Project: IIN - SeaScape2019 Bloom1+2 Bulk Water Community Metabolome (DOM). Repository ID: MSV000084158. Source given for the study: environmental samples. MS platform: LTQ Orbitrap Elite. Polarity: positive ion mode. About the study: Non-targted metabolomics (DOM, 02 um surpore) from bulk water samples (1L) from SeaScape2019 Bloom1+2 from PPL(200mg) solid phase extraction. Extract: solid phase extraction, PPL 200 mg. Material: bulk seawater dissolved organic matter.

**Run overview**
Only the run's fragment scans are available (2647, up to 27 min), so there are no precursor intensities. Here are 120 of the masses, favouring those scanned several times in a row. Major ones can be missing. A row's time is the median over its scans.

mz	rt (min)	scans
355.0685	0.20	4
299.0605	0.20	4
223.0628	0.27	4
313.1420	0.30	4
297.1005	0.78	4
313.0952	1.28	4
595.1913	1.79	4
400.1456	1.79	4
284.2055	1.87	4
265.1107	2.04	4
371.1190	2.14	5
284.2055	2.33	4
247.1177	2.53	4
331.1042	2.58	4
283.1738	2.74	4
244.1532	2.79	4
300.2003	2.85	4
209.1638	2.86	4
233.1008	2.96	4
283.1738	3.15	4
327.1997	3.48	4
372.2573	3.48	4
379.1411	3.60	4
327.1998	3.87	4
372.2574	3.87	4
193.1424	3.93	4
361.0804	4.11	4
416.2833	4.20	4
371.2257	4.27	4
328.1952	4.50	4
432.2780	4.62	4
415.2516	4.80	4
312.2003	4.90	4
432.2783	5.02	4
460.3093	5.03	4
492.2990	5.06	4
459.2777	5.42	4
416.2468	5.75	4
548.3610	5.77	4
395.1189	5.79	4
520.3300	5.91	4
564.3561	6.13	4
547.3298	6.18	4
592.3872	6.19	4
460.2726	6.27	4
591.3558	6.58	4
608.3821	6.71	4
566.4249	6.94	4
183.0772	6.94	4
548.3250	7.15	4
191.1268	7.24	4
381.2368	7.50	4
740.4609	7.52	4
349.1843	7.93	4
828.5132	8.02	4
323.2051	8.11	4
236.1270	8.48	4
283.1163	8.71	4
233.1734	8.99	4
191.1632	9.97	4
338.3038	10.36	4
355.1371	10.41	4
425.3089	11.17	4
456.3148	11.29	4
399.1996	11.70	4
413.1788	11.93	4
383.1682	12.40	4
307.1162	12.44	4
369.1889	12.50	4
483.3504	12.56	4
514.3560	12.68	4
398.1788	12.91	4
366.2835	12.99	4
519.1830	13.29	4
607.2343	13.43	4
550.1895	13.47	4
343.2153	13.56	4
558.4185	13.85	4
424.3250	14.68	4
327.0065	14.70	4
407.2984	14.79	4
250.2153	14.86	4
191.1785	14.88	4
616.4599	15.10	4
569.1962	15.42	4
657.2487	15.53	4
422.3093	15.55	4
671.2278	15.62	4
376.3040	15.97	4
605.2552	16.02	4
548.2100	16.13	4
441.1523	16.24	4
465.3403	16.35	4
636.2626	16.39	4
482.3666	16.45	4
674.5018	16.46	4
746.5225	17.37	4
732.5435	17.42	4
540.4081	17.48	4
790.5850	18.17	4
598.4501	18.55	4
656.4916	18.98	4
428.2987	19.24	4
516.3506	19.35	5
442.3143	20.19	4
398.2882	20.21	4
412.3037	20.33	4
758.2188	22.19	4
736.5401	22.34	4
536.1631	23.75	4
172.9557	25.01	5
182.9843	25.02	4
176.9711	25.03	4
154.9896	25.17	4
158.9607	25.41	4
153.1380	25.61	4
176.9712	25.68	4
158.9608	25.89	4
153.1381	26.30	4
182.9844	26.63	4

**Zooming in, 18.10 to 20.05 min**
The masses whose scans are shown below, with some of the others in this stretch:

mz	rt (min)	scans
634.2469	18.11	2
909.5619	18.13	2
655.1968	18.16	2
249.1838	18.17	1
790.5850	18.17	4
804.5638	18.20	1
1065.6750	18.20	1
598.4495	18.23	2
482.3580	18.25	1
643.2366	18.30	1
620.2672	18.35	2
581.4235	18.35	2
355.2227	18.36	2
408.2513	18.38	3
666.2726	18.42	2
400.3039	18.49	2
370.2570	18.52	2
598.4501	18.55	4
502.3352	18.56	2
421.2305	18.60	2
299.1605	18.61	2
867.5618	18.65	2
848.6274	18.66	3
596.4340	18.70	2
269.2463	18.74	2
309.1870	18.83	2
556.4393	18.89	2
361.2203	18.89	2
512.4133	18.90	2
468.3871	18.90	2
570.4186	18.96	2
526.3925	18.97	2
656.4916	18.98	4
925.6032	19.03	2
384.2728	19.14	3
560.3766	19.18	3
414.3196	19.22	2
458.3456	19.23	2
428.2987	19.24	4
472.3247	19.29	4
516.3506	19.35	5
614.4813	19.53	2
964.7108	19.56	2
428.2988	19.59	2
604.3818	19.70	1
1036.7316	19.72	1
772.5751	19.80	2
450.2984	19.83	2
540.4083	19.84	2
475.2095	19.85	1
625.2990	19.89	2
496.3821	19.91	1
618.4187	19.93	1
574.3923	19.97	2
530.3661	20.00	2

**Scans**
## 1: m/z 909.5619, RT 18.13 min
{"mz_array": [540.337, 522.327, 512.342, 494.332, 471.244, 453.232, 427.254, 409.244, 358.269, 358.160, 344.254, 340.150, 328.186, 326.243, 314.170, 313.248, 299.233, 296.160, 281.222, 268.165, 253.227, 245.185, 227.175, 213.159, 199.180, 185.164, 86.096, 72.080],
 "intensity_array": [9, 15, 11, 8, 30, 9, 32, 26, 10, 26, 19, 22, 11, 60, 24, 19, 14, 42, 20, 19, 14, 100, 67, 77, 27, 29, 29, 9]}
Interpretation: Low-mass fragments fit 86.096 C5H12N+, 72.080 C4H10N+. Often a marker: 86.096 (leucine or isoleucine immonium); isomers are possible.

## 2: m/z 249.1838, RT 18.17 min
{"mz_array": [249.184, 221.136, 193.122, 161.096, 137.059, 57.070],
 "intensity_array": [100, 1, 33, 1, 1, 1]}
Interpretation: Likely 3',5'-Bis(tert-butyl)-4'-hydroxyacetophenone, CC(=O)c1cc(C(C)(C)C)c(O)c(C(C)(C)C)c1 (C16H24O2, [M+H]+). Confidence 0.85.
Possible structures for C16H24O2 [M+H]+ (probability):
3',5'-Bis(tert-butyl)-4'-hydroxyacetophenone, CC(=O)c1cc(C(C)(C)C)c(O)c(C(C)(C)C)c1 0.85
1-(3,5-dibutyl-4-hydroxyphenyl)ethanone, CCCCc1cc(C(C)=O)cc(CCCC)c1O 0.04
something else 0.11
Peaks:
193.122: C12H17O2+ from *c1cc(C(C)=O)cc(C(C)(C)C)c1O
249.184: precursor

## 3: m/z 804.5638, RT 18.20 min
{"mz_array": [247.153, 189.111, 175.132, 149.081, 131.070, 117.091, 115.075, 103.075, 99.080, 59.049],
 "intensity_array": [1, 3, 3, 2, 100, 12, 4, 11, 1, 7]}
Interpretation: C39H82NO15+; most likely C39H78O15 as [M+NH4]+. No structure assigned. Confidence 0.77.
Possible structures for C39H78O15 [M+NH4]+ (probability):
CC(O)COC(C)COC(C)COC(C)COC(C)COC(C)COC(C)COC(C)COC(C)COC(C)COC(C)COC(C)COC(C)C(=O)O (in silico) 0.07
CC(O)COC(C)COC(C)COC(C)COC(C)COC(C)COC(C)COC(C)COC(C)COC(C)COC(C)COC(C)COCCC(=O)O 0.06
something else 0.87
Peaks:
59.049: C3H7O+
103.075: C5H11O2+
117.091: C6H13O2+
131.070: C6H11O3+

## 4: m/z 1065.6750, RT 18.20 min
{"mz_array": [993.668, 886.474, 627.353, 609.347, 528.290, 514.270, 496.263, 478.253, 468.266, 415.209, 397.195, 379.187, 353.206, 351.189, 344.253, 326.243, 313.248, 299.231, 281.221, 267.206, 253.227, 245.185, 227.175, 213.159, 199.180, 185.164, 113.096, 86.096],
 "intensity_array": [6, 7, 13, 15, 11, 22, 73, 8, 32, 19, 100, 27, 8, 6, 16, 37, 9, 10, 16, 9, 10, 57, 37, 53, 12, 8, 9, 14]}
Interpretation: Tentative composition C53H93N8O14+. Confidence 0.54.
Peaks:
86.096: C5H12N+
113.096: C7H13O+
185.164: C10H21N2O+
199.180: C11H23N2O+
213.159: C11H21N2O2+
227.175: C12H23N2O2+
245.185: C12H25N2O3+
253.227: C15H29N2O+
267.206: C15H27N2O2+
281.221: C16H29N2O2+
299.231: C16H31N2O3+
313.248: C17H33N2O3+
326.243: C17H32N3O3+
344.253: C17H34N3O4+
353.206: C18H29N2O5+
397.195: C19H29N2O7+

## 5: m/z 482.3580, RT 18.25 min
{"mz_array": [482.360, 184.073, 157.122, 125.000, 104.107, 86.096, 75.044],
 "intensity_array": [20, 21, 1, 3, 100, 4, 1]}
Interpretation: Likely the lipid LPC O-16:0 (C24H52NO6P, [M+H]+). Confidence 0.84.
Peaks:
86.096: C5H12N+
104.107: C5H14NO+
184.073: C5H15NO4P+
482.360: precursor

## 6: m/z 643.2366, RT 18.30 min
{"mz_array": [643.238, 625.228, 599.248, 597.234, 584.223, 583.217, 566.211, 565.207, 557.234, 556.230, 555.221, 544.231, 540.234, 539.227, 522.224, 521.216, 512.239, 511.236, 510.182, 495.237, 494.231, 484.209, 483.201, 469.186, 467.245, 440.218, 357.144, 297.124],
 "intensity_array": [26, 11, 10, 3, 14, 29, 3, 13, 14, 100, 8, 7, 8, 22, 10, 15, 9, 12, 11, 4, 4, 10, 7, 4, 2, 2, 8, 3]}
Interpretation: Precursor loses H2O to 625.228, C2H4O2 to 583.217. Candidate ion formulas, none certain: C34H35N4O9+ 0.22.

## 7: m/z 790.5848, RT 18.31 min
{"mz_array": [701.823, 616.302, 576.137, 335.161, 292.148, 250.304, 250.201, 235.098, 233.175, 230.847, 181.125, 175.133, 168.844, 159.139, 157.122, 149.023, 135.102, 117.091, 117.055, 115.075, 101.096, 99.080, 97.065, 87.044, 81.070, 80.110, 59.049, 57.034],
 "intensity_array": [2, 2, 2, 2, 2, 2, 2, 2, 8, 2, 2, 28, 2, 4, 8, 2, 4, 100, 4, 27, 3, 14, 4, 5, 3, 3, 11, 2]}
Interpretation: Likely CC(O)COC(C)COC(C)COC(C)COC(C)COC(C)COC(C)COC(C)COC(C)COC(C)COC(C)COC(C)COC(C)CO (C39H80O14, [M+NH4]+). Confidence 0.74. Class: Organooxygen compounds.
Possible structures for C39H80O14 [M+NH4]+ (probability):
CC(O)COC(C)COC(C)COC(C)COC(C)COC(C)COC(C)COC(C)COC(C)COC(C)COC(C)COC(C)COC(C)CO 0.74
something else 0.26
Peaks:
59.049: C3H7O+
87.044: C4H7O2+
97.065: C6H9O+
99.080: C6H11O+
115.075: C6H11O2+
117.055: C5H9O3+
117.091: C6H13O2+
157.122: C9H17O2+
175.133: C9H19O3+
233.175: C12H25O4+

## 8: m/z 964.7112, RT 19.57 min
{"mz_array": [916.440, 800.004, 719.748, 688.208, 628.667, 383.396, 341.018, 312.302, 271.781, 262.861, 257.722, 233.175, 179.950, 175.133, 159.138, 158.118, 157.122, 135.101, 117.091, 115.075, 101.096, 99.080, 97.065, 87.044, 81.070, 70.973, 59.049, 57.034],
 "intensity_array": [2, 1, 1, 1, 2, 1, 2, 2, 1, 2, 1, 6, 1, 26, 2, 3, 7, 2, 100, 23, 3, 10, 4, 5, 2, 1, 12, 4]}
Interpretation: Likely CC(O)COC(C)COC(C)COC(C)COC(C)COC(C)COC(C)COC(C)COC(C)COC(C)COC(C)COC(C)COC(C)COC(C)COC(C)COC(C)CO (C48H98O17, [M+NH4]+). Confidence 0.74. Class: Organooxygen compounds.
Possible structures for C48H98O17 [M+NH4]+ (probability):
CC(O)COC(C)COC(C)COC(C)COC(C)COC(C)COC(C)COC(C)COC(C)COC(C)COC(C)COC(C)COC(C)COC(C)COC(C)COC(C)CO 0.74
something else 0.26
Peaks:
59.049: C3H7O+
87.044: C4H7O2+
97.065: C6H9O+
99.080: C6H11O+
115.075: C6H11O2+
117.091: C6H13O2+
157.122: C9H17O2+
175.133: C9H19O3+
233.175: C12H25O4+

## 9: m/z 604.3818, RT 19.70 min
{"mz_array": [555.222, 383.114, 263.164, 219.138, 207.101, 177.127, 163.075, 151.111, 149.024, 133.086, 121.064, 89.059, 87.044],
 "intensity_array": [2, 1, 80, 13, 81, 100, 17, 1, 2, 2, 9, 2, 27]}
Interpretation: Likely Cc1cc(CCC(=O)OCCOCCOCCOC(=O)CCc2cc(C)c(O)c(C(C)(C)C)c2)cc(C(C)(C)C)c1O (C34H50O8, [M+NH4]+). Confidence 0.85. Class: Benzene and substituted derivatives.
Possible structures for C34H50O8 [M+NH4]+ (probability):
Cc1cc(CCC(=O)OCCOCCOCCOC(=O)CCc2cc(C)c(O)c(C(C)(C)C)c2)cc(C(C)(C)C)c1O 0.85
something else 0.15
Peaks:
87.044: C4H7O2+
121.064: C8H9O+
163.075: C10H11O2+
177.127: C12H17O+ from *Cc1cc(C)c(O)c(C(C)(C)C)c1
207.101: C12H15O3+
219.138: C14H19O2+ from *C(=O)CCc1cc(C)c(O)c(C(C)(C)C)c1
263.164: C16H23O3+ from *CCOC(=O)CCc1cc(C)c(O)c(C(C)(C)C)c1

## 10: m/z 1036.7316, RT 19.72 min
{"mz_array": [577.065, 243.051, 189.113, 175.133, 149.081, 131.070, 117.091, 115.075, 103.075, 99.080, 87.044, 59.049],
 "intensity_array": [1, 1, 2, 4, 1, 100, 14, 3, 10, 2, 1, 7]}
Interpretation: Low-mass fragments fit 131.070 C6H11O3+, 117.091 C6H13O2+, 103.075 C5H11O2+, 59.049 C3H7O+.

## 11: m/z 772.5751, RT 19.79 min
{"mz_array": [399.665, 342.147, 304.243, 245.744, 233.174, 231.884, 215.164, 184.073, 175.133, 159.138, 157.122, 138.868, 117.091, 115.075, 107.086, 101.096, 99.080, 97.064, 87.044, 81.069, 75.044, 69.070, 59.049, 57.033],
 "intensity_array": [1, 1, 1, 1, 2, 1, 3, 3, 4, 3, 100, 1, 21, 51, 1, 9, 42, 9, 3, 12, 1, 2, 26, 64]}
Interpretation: C39H82NO13+; most likely C39H78O13 as [M+NH4]+. No structure assigned. Confidence 0.82.
Possible structures for C39H78O13 [M+NH4]+ (probability):
C=CCOCC(C)OCC(C)OCC(C)OCC(C)OCC(C)OCC(C)OCC(C)OCC(C)OCC(C)OCC(C)OCC(C)OCC(C)O (in silico) 0.13
C=CCOC(C)COC(C)COC(C)COC(C)COC(C)COC(C)COC(C)COC(C)COC(C)COC(C)COC(C)COC(C)CO (in silico) 0.06
something else 0.81
Peaks:
57.033: C3H5O+
59.049: C3H7O+
81.069: C6H9+
97.064: C6H9O+
99.080: C6H11O+
101.096: C6H13O+
115.075: C6H11O2+
117.091: C6H13O2+
157.122: C9H17O2+

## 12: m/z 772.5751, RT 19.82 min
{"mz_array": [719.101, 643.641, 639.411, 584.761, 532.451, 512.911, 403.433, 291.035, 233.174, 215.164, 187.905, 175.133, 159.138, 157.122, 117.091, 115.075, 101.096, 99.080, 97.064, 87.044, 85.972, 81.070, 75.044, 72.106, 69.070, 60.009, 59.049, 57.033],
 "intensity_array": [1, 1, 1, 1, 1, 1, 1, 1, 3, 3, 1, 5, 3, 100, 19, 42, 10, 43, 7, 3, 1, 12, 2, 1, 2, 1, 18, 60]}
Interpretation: C39H82NO13+; most likely C39H78O13 as [M+NH4]+. No structure assigned. Confidence 0.82.
Possible structures for C39H78O13 [M+NH4]+ (probability):
C=CCOCC(C)OCC(C)OCC(C)OCC(C)OCC(C)OCC(C)OCC(C)OCC(C)OCC(C)OCC(C)OCC(C)OCC(C)O (in silico) 0.13
C=CCOC(C)COC(C)COC(C)COC(C)COC(C)COC(C)COC(C)COC(C)COC(C)COC(C)COC(C)COC(C)CO (in silico) 0.06
something else 0.81
Peaks:
57.033: C3H5O+
59.049: C3H7O+
81.070: C6H9+
97.064: C6H9O+
99.080: C6H11O+
101.096: C6H13O+
115.075: C6H11O2+
117.091: C6H13O2+
157.122: C9H17O2+
175.133: C9H19O3+

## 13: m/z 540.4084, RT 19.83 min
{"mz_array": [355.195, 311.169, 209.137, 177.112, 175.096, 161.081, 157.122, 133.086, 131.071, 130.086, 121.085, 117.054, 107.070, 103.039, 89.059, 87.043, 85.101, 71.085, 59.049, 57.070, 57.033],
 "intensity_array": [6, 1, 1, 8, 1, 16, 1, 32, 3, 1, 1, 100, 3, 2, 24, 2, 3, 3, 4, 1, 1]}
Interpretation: [M+NH4]+ of C27H54O9; probably CCCCCCCCCCCCOCCOCCOCCOCCOCCOCCOCC(=O)OC or a near isomer. Confidence 0.76. Class: Carboxylic acids and derivatives.
Peaks:
89.059: C4H9O2+
117.054: C5H9O3+
133.086: C6H13O3+
161.081: C7H13O4+
177.112: C8H17O4+
355.195: C15H31O9+ loss of C12H27N

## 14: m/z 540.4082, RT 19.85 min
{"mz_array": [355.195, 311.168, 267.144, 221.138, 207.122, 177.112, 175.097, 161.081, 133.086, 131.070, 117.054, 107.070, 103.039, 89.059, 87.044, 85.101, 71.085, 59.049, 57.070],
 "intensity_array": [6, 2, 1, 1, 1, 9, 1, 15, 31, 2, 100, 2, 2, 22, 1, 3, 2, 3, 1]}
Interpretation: [M+NH4]+ of C27H54O9; probably CCCCCCCCCCCCOCCOCCOCCOCCOCCOCCOCC(=O)OC or a near isomer. Confidence 0.76. Class: Carboxylic acids and derivatives.
Peaks:
89.059: C4H9O2+
117.054: C5H9O3+
133.086: C6H13O3+
161.081: C7H13O4+
177.112: C8H17O4+
355.195: C15H31O9+ loss of C12H27N

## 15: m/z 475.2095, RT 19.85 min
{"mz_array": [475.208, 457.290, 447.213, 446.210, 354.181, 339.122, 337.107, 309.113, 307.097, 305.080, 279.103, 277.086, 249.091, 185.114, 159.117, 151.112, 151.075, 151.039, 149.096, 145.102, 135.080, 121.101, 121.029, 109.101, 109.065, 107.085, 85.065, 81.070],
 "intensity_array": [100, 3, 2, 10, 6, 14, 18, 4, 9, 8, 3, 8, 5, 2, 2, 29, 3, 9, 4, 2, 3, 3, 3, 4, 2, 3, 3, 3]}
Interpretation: Low-mass fragments fit 159.117 C12H15+, 151.112 C10H15O+, 149.096 C10H13O+, 135.080 C9H11O+, 121.101 C9H13+, 109.101 C8H13+, 109.065 C7H9O+, 107.085 C8H11+, 85.065 C5H9O+, 81.070 C6H9+.

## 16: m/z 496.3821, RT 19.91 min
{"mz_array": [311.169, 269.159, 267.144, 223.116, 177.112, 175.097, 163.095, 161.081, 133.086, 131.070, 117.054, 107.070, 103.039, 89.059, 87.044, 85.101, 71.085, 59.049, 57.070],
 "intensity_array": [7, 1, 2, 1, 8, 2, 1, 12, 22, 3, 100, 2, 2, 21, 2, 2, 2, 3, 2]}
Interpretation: [M+NH4]+ of C25H50O8; probably CCCCCCCCCCCCOCCOCCOCCOCCOCCOCC(=O)OC or a near isomer. Confidence 0.73. Class: Carboxylic acids and derivatives.
Peaks:
89.059: C4H9O2+
117.054: C5H9O3+
133.086: C6H13O3+
161.081: C7H13O4+
177.112: C8H17O4+
311.169: C13H27O8+ loss of C12H27N

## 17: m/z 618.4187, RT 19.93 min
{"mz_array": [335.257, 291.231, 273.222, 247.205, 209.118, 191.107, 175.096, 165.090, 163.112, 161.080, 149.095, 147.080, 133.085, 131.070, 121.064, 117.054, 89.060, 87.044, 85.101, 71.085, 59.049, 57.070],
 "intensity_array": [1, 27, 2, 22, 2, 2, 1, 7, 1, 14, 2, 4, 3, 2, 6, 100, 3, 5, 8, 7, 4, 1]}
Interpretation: [M+NH4]+ of C32H56O10; a weak lead is CCCCCCCCCc1ccc(OCCOCCOCCOCCOCCOCCOCCOCC(=O)OC)cc1 or something close to it. Confidence 0.53. Class: Phenol ethers.
Possible structures for C32H56O10 [M+NH4]+ (probability):
CCCCCCCCCc1ccc(OCCOCCOCCOCCOCCOCCOCCOCC(=O)OC)cc1 0.35
CCCCCCCCCc1ccc(OCCOCCOCCOCCOCCOCCOCCOCCC(=O)O)cc1 0.07
something else 0.58
Peaks:
59.049: C3H7O+
71.085: C5H11+
85.101: C6H13+
87.044: C4H7O2+
117.054: C5H9O3+
121.064: C8H9O+
147.080: C10H11O+
161.080: C7H13O4+
165.090: C10H13O2+
247.205: C17H27O+
291.231: C19H31O2+

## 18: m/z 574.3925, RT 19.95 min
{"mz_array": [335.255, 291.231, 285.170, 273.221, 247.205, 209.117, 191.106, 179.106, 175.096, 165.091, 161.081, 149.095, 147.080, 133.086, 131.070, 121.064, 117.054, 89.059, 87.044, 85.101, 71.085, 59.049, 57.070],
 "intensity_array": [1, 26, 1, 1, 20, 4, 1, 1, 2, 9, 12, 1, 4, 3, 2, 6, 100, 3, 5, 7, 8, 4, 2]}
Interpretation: [M+NH4]+ of C30H52O9; a weak lead is CCCCCCCCCc1ccc(OCCOCCOCCOCCOCCOCCOCC(=O)OC)cc1 or something close to it. Confidence 0.53. Class: Phenol ethers.
Possible structures for C30H52O9 [M+NH4]+ (probability):
CCCCCCCCCc1ccc(OCCOCCOCCOCCOCCOCCOCC(=O)OC)cc1 0.41
CCCCCCCCCc1ccc(OCCOCCOCCOCCOCCOCCOCCC(=O)O)cc1 0.19
something else 0.40
Peaks:
71.085: C5H11+
85.101: C6H13+
87.044: C4H7O2+
117.054: C5H9O3+
121.064: C8H9O+
161.081: C7H13O4+
165.091: C10H13O2+
247.205: C17H27O+
291.231: C19H31O2+

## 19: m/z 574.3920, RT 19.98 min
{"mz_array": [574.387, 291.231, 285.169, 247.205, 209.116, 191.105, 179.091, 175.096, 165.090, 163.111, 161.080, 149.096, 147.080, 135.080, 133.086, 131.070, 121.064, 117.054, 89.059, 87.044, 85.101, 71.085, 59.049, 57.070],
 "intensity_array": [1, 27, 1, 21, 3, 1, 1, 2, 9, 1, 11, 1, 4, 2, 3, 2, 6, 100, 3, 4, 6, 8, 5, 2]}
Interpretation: [M+NH4]+ of C30H52O9; a weak lead is CCCCCCCCCc1ccc(OCCOCCOCCOCCOCCOCCOCC(=O)OC)cc1 or something close to it. Confidence 0.53. Class: Phenol ethers.
Possible structures for C30H52O9 [M+NH4]+ (probability):
CCCCCCCCCc1ccc(OCCOCCOCCOCCOCCOCCOCC(=O)OC)cc1 0.41
CCCCCCCCCc1ccc(OCCOCCOCCOCCOCCOCCOCCC(=O)O)cc1 0.19
something else 0.40
Peaks:
59.049: C3H7O+
71.085: C5H11+
85.101: C6H13+
117.054: C5H9O3+
121.064: C8H9O+
161.080: C7H13O4+
165.090: C10H13O2+
247.205: C17H27O+
291.231: C19H31O2+
574.387: precursor

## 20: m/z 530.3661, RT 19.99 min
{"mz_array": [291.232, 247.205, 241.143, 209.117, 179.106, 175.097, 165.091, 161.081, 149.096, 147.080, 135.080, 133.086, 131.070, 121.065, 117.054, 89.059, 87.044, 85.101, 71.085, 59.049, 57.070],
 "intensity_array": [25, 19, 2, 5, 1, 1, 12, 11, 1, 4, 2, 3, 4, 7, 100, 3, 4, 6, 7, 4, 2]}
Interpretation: [M+NH4]+ of C28H48O8; a weak lead is CCCCCCCCCc1ccc(OCCOCCOCCOCCOCCOCC(=O)OC)cc1 or something close to it. Confidence 0.52.
Possible structures for C28H48O8 [M+NH4]+ (probability):
CCCCCCCCCc1ccc(OCCOCCOCCOCCOCCOCC(=O)OC)cc1 0.27
CCCCCCC(C)(C)c1ccc(OCCOCCOCCOCCOCCOCC(=O)OC)cc1 (in silico) 0.09
something else 0.64
Peaks:
59.049: C3H7O+
71.085: C5H11+
85.101: C6H13+
87.044: C4H7O2+
117.054: C5H9O3+
121.065: C8H9O+
161.081: C7H13O4+
165.091: C10H13O2+
209.117: C12H17O3+
247.205: C17H27O+
291.232: C19H31O2+

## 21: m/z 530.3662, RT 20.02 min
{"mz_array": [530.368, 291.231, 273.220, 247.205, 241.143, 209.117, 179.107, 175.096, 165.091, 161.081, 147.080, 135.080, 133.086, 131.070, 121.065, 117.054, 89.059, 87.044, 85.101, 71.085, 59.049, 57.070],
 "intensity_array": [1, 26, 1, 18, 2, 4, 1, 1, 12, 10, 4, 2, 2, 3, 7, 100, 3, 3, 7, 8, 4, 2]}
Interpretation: [M+NH4]+ of C28H48O8; a weak lead is CCCCCCCCCc1ccc(OCCOCCOCCOCCOCCOCC(=O)OC)cc1 or something close to it. Confidence 0.51.
Possible structures for C28H48O8 [M+NH4]+ (probability):
CCCCCCCCCc1ccc(OCCOCCOCCOCCOCCOCC(=O)OC)cc1 0.27
CCCCCCC(C)(C)c1ccc(OCCOCCOCCOCCOCCOCC(=O)OC)cc1 (in silico) 0.09
something else 0.64
Peaks:
59.049: C3H7O+
71.085: C5H11+
85.101: C6H13+
117.054: C5H9O3+
121.065: C8H9O+
161.081: C7H13O4+
165.091: C10H13O2+
247.205: C17H27O+
291.231: C19H31O2+
530.368: precursor

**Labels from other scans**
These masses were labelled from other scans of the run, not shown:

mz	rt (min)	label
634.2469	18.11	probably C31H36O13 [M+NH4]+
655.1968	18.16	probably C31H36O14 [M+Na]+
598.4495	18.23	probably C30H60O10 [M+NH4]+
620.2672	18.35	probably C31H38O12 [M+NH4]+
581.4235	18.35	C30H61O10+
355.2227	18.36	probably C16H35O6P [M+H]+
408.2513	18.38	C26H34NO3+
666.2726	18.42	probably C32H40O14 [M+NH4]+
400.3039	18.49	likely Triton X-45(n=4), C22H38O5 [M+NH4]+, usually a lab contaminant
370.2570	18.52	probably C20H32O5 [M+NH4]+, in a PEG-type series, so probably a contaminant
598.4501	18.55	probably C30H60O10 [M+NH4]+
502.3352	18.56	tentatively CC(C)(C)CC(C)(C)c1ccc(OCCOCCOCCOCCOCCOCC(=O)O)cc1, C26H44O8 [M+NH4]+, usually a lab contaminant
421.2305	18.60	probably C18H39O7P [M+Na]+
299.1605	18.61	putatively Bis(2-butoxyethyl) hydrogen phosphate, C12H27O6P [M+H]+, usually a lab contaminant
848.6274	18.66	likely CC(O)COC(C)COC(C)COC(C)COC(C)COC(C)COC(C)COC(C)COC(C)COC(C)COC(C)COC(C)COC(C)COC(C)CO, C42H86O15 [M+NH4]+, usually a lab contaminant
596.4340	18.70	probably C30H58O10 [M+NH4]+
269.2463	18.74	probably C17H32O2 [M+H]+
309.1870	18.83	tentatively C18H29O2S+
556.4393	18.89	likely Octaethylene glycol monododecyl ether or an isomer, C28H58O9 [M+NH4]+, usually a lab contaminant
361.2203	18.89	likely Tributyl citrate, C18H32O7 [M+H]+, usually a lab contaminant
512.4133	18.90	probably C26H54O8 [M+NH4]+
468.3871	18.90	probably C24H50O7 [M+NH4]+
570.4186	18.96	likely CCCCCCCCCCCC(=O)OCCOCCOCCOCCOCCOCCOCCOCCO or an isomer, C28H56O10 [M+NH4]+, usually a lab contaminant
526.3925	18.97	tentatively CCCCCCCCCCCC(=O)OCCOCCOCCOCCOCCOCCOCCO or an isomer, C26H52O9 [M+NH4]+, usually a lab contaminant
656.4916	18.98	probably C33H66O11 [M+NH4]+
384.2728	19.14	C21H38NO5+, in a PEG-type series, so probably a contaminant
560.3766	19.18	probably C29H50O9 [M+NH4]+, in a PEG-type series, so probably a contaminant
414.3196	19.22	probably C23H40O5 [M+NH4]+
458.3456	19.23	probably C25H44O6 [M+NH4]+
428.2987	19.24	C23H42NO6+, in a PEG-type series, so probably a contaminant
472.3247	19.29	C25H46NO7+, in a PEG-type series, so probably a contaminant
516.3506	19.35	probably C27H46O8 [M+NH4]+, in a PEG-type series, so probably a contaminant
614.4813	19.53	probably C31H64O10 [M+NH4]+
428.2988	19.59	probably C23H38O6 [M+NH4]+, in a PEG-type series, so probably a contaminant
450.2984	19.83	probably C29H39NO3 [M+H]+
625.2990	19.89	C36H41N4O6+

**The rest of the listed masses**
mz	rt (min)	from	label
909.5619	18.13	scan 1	not assigned
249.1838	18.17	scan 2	likely 3',5'-Bis(tert-butyl)-4'-hydroxyacetophenone, C16H24O2 [M+H]+, usually a lab contaminant
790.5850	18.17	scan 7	likely CC(O)COC(C)COC(C)COC(C)COC(C)COC(C)COC(C)COC(C)COC(C)COC(C)COC(C)COC(C)COC(C)CO, C39H80O14 [M+NH4]+, usually a lab contaminant
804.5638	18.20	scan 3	probably C39H78O15 [M+NH4]+
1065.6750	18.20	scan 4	tentatively C53H93N8O14+
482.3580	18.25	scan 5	likely LPC O-16:0, C24H52NO6P [M+H]+
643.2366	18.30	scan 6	not assigned
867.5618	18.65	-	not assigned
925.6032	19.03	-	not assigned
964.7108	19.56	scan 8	likely CC(O)COC(C)COC(C)COC(C)COC(C)COC(C)COC(C)COC(C)COC(C)COC(C)COC(C)COC(C)COC(C)COC(C)COC(C)COC(C)CO, C48H98O17 [M+NH4]+, usually a lab contaminant
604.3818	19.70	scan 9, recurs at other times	likely Cc1cc(CCC(=O)OCCOCCOCCOC(=O)CCc2cc(C)c(O)c(C(C)(C)C)c2)cc(C(C)(C)C)c1O, C34H50O8 [M+NH4]+, usually a lab contaminant (perhaps background, or a peak's tail)
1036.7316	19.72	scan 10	not assigned
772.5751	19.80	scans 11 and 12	probably C39H78O13 [M+NH4]+
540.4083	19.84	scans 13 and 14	likely CCCCCCCCCCCCOCCOCCOCCOCCOCCOCCOCC(=O)OC or an isomer, C27H54O9 [M+NH4]+, usually a lab contaminant
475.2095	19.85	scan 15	not assigned
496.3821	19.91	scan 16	likely CCCCCCCCCCCCOCCOCCOCCOCCOCCOCC(=O)OC or an isomer, C25H50O8 [M+NH4]+, usually a lab contaminant
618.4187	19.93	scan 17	tentatively CCCCCCCCCc1ccc(OCCOCCOCCOCCOCCOCCOCCOCC(=O)OC)cc1 or an isomer, C32H56O10 [M+NH4]+, usually a lab contaminant
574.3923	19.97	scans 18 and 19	tentatively CCCCCCCCCc1ccc(OCCOCCOCCOCCOCCOCCOCC(=O)OC)cc1 or an isomer, C30H52O9 [M+NH4]+, usually a lab contaminant
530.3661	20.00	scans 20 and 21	tentatively CCCCCCCCCc1ccc(OCCOCCOCCOCCOCCOCC(=O)OC)cc1 or an isomer, C28H48O8 [M+NH4]+, usually a lab contaminant